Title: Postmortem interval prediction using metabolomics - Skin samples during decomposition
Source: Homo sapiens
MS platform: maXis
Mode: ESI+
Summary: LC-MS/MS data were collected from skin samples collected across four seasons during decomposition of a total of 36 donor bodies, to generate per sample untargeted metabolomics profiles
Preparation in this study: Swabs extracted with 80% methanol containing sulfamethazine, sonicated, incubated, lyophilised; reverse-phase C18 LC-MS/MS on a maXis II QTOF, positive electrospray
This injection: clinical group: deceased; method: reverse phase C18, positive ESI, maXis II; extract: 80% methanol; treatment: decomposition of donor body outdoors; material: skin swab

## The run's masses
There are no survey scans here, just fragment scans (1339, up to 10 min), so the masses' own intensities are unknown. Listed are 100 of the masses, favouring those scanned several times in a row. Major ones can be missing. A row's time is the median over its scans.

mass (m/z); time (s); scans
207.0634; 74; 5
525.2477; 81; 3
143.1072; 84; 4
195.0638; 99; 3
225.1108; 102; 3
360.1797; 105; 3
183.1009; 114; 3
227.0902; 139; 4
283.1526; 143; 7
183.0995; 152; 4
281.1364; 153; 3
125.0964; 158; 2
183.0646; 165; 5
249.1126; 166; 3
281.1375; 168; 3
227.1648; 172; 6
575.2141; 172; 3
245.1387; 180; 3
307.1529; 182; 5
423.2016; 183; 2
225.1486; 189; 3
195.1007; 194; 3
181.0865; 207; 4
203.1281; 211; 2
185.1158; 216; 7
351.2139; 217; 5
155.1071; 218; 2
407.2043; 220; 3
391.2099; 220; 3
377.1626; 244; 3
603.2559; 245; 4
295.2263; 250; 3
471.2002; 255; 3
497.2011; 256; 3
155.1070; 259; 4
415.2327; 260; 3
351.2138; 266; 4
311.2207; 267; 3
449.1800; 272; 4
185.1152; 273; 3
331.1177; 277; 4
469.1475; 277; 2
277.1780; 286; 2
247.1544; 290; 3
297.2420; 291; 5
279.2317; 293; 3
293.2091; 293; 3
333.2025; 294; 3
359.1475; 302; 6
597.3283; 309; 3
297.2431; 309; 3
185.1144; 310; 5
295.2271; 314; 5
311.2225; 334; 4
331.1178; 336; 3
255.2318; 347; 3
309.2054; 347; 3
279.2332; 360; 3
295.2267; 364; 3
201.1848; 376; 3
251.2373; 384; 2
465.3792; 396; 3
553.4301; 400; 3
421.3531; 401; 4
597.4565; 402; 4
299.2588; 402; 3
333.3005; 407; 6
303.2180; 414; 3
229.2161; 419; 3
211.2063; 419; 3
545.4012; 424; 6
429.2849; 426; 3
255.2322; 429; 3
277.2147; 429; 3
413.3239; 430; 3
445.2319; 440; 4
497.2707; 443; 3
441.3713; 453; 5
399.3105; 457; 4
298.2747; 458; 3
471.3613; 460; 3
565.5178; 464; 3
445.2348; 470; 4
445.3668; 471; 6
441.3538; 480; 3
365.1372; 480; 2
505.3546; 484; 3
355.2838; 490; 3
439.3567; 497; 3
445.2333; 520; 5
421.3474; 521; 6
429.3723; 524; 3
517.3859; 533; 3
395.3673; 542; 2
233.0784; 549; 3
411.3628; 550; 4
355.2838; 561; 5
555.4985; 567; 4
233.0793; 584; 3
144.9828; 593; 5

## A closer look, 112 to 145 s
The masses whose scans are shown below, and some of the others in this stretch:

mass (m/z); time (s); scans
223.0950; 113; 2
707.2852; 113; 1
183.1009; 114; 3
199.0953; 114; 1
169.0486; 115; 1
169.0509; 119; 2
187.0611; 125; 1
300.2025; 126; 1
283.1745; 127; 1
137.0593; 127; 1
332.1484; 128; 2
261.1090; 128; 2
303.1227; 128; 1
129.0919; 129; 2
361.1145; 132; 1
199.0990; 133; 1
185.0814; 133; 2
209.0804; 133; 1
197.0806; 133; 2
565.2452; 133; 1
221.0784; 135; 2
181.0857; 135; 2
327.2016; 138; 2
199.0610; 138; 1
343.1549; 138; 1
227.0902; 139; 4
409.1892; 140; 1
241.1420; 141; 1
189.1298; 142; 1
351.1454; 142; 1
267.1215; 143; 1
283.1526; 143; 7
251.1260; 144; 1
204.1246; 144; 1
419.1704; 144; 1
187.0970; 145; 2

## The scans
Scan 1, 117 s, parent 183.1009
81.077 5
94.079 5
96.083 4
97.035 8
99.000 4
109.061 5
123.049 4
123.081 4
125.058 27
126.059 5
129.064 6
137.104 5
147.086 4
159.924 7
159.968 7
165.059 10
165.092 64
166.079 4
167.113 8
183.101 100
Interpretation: Peaks explained: 165.092 C10H13O2+, 125.058 C7H9O2+, 123.081 C8H11O+. Tentative composition C10H15O3+. (p = 0.71).
Chance of each structure for C10H14O3 [M+H]+:
- CC1CC(=O)C2=C(C1)OCC2(C)O: 9%
- Xylariolide E, CCC(O)Cc1ccc(=O)oc1C: 5%
- 1-(3-methyl-2-oxocyclopentyl)butane-1,3-dione, CC(=O)CC(=O)C1CCC(C)C1=O: 3%
- not listed: 83%

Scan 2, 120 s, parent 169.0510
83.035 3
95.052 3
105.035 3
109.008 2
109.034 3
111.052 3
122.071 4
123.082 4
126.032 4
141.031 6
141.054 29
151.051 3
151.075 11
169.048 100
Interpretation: The ion is C8H9O4+. A better scan would help confirm this.

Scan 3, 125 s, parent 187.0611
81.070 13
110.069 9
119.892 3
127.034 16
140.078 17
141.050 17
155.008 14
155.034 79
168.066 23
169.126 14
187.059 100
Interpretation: Tentative composition C8H11O5+. A better scan would help confirm this.

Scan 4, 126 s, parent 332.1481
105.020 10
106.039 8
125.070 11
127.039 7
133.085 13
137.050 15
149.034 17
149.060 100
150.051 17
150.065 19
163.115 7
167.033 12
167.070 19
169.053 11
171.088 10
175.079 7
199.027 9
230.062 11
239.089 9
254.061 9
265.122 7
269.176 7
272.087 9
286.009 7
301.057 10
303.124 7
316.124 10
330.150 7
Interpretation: Peaks explained: 167.070 C9H11O3+, 167.033 C8H7O4+, 149.060 C9H9O2+. Tentative composition C18H22NO5+. (p = 0.59)

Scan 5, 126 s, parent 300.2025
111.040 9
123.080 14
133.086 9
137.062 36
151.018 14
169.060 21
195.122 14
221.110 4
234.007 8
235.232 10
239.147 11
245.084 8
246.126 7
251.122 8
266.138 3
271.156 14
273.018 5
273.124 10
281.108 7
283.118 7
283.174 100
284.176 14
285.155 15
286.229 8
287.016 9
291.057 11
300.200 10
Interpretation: The ion is C12H30NO7+. (p = 0.94) Likely class: Organooxygen compounds. A better scan would help confirm this.

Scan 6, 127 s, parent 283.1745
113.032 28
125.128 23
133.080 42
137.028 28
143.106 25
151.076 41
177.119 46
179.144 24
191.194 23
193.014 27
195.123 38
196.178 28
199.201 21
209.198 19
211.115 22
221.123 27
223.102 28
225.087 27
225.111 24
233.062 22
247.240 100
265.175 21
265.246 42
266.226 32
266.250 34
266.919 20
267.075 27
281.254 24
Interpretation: The ion is C12H27O7+. A better scan would help confirm this.

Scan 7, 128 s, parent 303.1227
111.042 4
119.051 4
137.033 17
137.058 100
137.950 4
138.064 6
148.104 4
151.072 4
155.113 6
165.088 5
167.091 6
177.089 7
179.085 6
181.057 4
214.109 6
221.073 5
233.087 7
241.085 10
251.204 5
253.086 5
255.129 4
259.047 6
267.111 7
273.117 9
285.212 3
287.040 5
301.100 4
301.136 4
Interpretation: The ion is C17H19O5+. A better scan would help confirm this. Some main peaks are unassigned, so the spectrum may be mixed.

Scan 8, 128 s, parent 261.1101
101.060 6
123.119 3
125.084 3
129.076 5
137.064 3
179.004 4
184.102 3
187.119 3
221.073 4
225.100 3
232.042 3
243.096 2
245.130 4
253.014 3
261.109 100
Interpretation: Tentative composition C13H18NaO4+. Another ion of the same compound would help confirm this.

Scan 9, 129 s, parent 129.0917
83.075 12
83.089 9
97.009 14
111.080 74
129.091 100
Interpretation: Ion C7H13O2+, likely [M+H]+ of C7H12O2; structure open. (p = 0.72).
Chance of each structure for C7H12O2 [M+H]+:
- 1-cyclobutyl-1-hydroxypropan-2-one, CC(=O)C(O)C1CCC1: 18%
- 4-butan-2-yloxetan-2-one, CCC(C)C1CC(=O)O1: 8%
- 5-propyloxolan-2-one, CCCC1CCC(=O)O1: 7%
- CC1CCC(=O)OC1C: 6%
- not listed: 61%

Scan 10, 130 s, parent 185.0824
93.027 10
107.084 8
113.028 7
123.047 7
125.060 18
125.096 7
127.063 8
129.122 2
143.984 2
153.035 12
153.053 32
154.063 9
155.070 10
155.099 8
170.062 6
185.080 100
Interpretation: [M+H]+ of C9H12O4; probably 3,4,5-Trimethoxyphenol, COc1cc(O)cc(OC)c1OC or a near isomer. (p = 0.71). Likely class: Phenols. A better scan would help confirm this.
Chance of each structure for C9H12O4 [M+H]+:
- 3,4,5-Trimethoxyphenol, COc1cc(O)cc(OC)c1OC: 48%
- 2,3,5-trimethoxyphenol, COc1cc(O)c(OC)c(OC)c1: 5%
- 2,4,5-trimethoxyphenol, COc1cc(OC)c(OC)cc1O: 5%
- 2,4,6-Trimethoxyphenol, COc1cc(OC)c(O)c(OC)c1: 4%
- not listed: 38%

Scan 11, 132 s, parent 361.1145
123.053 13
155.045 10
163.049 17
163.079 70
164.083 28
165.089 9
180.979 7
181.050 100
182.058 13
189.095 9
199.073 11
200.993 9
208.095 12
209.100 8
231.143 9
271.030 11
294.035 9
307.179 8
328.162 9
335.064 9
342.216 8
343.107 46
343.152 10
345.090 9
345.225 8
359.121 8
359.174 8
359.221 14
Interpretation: Mass differences fit H2O to 343.107, C6H12O6 to 181.050.

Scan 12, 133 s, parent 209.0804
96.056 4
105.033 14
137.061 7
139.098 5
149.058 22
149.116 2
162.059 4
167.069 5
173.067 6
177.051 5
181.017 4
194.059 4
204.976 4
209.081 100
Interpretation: Peaks explained: 167.069 C9H11O3+, 137.061 C8H9O2+, 105.033 C7H5O+. Tentative composition C11H13O4+.

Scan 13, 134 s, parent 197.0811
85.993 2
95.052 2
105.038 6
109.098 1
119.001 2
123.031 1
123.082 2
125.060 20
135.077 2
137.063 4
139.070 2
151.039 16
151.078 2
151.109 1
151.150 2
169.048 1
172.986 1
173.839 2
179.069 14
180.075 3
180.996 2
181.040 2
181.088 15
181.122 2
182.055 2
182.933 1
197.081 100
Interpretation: Ion C10H13O4+, likely [M+H]+ of C10H12O4; structure open. A better scan would help confirm this. (p = 0.89).
Chance of each structure for C10H12O4 [M+H]+:
- beta-Hydroxypropiovanillone, COc1cc(C(=O)CCO)ccc1O: 28%
- Ethyl vanillate, CCOC(=O)c1ccc(O)c(OC)c1: 4%
- 2,4'-dihydroxy-3'-methoxypropiophenone, COc1cc(C(=O)C(C)O)ccc1O: 3%
- not listed: 65%

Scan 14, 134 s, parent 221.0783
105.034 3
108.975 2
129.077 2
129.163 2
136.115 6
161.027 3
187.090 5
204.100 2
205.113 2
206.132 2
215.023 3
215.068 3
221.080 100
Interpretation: The ion is C10H14NaO4+. Another ion of the same compound would help confirm this.

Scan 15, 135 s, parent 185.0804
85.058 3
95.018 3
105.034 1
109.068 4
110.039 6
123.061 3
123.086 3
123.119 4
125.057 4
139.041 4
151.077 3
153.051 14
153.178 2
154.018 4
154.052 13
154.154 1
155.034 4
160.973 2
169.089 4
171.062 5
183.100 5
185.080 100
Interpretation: The ion is C9H13O4+. A better scan would help confirm this.

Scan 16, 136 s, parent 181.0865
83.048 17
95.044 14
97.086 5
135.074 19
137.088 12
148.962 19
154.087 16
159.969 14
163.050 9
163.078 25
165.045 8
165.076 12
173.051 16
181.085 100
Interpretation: The ion is C10H13O3+. A better scan would help confirm this.

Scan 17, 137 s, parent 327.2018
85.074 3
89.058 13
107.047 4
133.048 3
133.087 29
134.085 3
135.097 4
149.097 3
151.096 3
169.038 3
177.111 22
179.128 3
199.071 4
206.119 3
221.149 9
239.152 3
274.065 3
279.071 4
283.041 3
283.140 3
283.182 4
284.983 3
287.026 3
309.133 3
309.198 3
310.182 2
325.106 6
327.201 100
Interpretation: Assigned ions: 283.140 C11H23O8+, 177.111 C8H17O4+, 151.096 C6H15O4+, 133.087 C6H13O3+, 133.048 C5H9O4+, 89.058 C4H9O2+. Tentatively heptaethylene glycol, OCCOCCOCCOCCOCCOCCOCCO (C14H30O8, [M+H]+). (p = 0.62). Likely class: Organooxygen compounds.
Chance of each structure for C14H30O8 [M+H]+:
- heptaethylene glycol, OCCOCCOCCOCCOCCOCCOCCO: 62%
- not listed: 38%

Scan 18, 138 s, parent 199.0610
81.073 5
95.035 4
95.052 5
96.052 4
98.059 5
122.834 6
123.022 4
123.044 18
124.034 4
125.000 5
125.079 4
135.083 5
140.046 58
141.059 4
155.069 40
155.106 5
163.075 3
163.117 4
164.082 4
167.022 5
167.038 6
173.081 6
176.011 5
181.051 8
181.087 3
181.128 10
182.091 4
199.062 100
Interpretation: Assigned product ions: 181.051 C9H9O4+, 155.069 C8H11O3+, 123.044 C7H7O2+. Tentatively Syringic acid, COc1cc(C(=O)O)cc(OC)c1O (C9H10O5, [M+H]+). (p = 0.56). Likely class: Benzene and substituted derivatives.
Chance of each structure for C9H10O5 [M+H]+:
- Syringic acid, COc1cc(C(=O)O)cc(OC)c1O: 56%
- 3-Hydroxy-4,5-dimethoxybenzoic acid, COc1cc(C(=O)O)cc(O)c1OC: 19%
- not listed: 25%

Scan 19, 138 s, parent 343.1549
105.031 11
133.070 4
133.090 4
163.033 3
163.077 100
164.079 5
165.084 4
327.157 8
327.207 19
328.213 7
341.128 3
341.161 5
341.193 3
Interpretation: Tentatively Di(propylene glycol) dibenzoate, CC(COCC(C)OC(=O)c1ccccc1)OC(=O)c1ccccc1 (C20H22O5, [M+H]+). (p = 0.54).
Chance of each structure for C20H22O5 [M+H]+:
- Di(propylene glycol) dibenzoate, CC(COCC(C)OC(=O)c1ccccc1)OC(=O)c1ccccc1: 54%
- 2-(2-benzoyloxypropoxy)propyl benzoate, CC(COC(=O)c1ccccc1)OCC(C)OC(=O)c1ccccc1: 5%
- not listed: 41%

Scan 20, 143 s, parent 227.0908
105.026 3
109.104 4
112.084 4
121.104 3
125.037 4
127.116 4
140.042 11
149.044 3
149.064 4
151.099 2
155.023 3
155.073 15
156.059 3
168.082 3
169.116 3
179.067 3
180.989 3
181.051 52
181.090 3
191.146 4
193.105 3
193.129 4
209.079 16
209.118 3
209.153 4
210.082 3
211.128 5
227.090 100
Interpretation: Tentative composition C11H15O5+. (p = 0.58).
Chance of each structure for C11H14O5 [M+H]+:
- COc1cc(C(=O)CCO)cc(OC)c1O: 19%
- 3-hydroxy-1-(2-hydroxy-4,5-dimethoxyphenyl)propan-1-one, COc1cc(O)c(C(=O)CCO)cc1OC: 5%
- not listed: 76%

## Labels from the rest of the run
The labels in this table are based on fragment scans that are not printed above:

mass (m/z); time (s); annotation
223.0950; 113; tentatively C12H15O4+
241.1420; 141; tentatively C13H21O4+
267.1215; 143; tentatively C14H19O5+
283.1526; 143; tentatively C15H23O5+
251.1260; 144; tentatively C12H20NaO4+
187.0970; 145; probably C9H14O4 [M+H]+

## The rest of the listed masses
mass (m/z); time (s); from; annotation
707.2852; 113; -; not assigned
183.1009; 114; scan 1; tentatively C10H15O3+
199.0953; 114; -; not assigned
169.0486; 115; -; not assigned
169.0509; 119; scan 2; probably C8H9O4+
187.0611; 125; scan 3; tentatively C8H11O5+
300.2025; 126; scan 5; probably C12H30NO7+
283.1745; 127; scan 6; probably C12H27O7+, in a PEG-type series, so probably a contaminant
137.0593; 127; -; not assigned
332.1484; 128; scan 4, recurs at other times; tentatively C18H22NO5+ (perhaps background, or a peak's tail)
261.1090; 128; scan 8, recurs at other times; tentatively C13H18NaO4+ (perhaps background, or a peak's tail)
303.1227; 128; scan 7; probably C17H19O5+ (the spectrum may be mixed)
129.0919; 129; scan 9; probably C7H12O2 [M+H]+
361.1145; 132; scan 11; not assigned
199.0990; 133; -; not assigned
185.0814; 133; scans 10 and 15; likely 3,4,5-Trimethoxyphenol or an isomer, C9H12O4 [M+H]+
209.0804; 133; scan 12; tentatively C11H13O4+
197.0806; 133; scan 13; probably C10H12O4 [M+H]+
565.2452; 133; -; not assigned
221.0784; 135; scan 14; probably C10H14NaO4+
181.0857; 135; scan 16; probably C10H13O3+
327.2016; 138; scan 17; tentatively heptaethylene glycol, C14H30O8 [M+H]+, usually a lab contaminant
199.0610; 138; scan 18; tentatively Syringic acid, C9H10O5 [M+H]+
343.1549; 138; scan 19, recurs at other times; tentatively Di(propylene glycol) dibenzoate, C20H22O5 [M+H]+, usually a lab contaminant (perhaps background, or a peak's tail)
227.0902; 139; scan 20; tentatively C11H15O5+
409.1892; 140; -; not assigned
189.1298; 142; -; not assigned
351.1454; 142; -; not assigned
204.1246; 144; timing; probably [M+NH4]+ of the molecule that gives 187.0970 (C9H14O4)
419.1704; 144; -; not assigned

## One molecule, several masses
- At 145 s, 2 masses probably come from one molecule, C9H14O4: 187.0970 [M+H]+ and 204.1246 [M+NH4]+.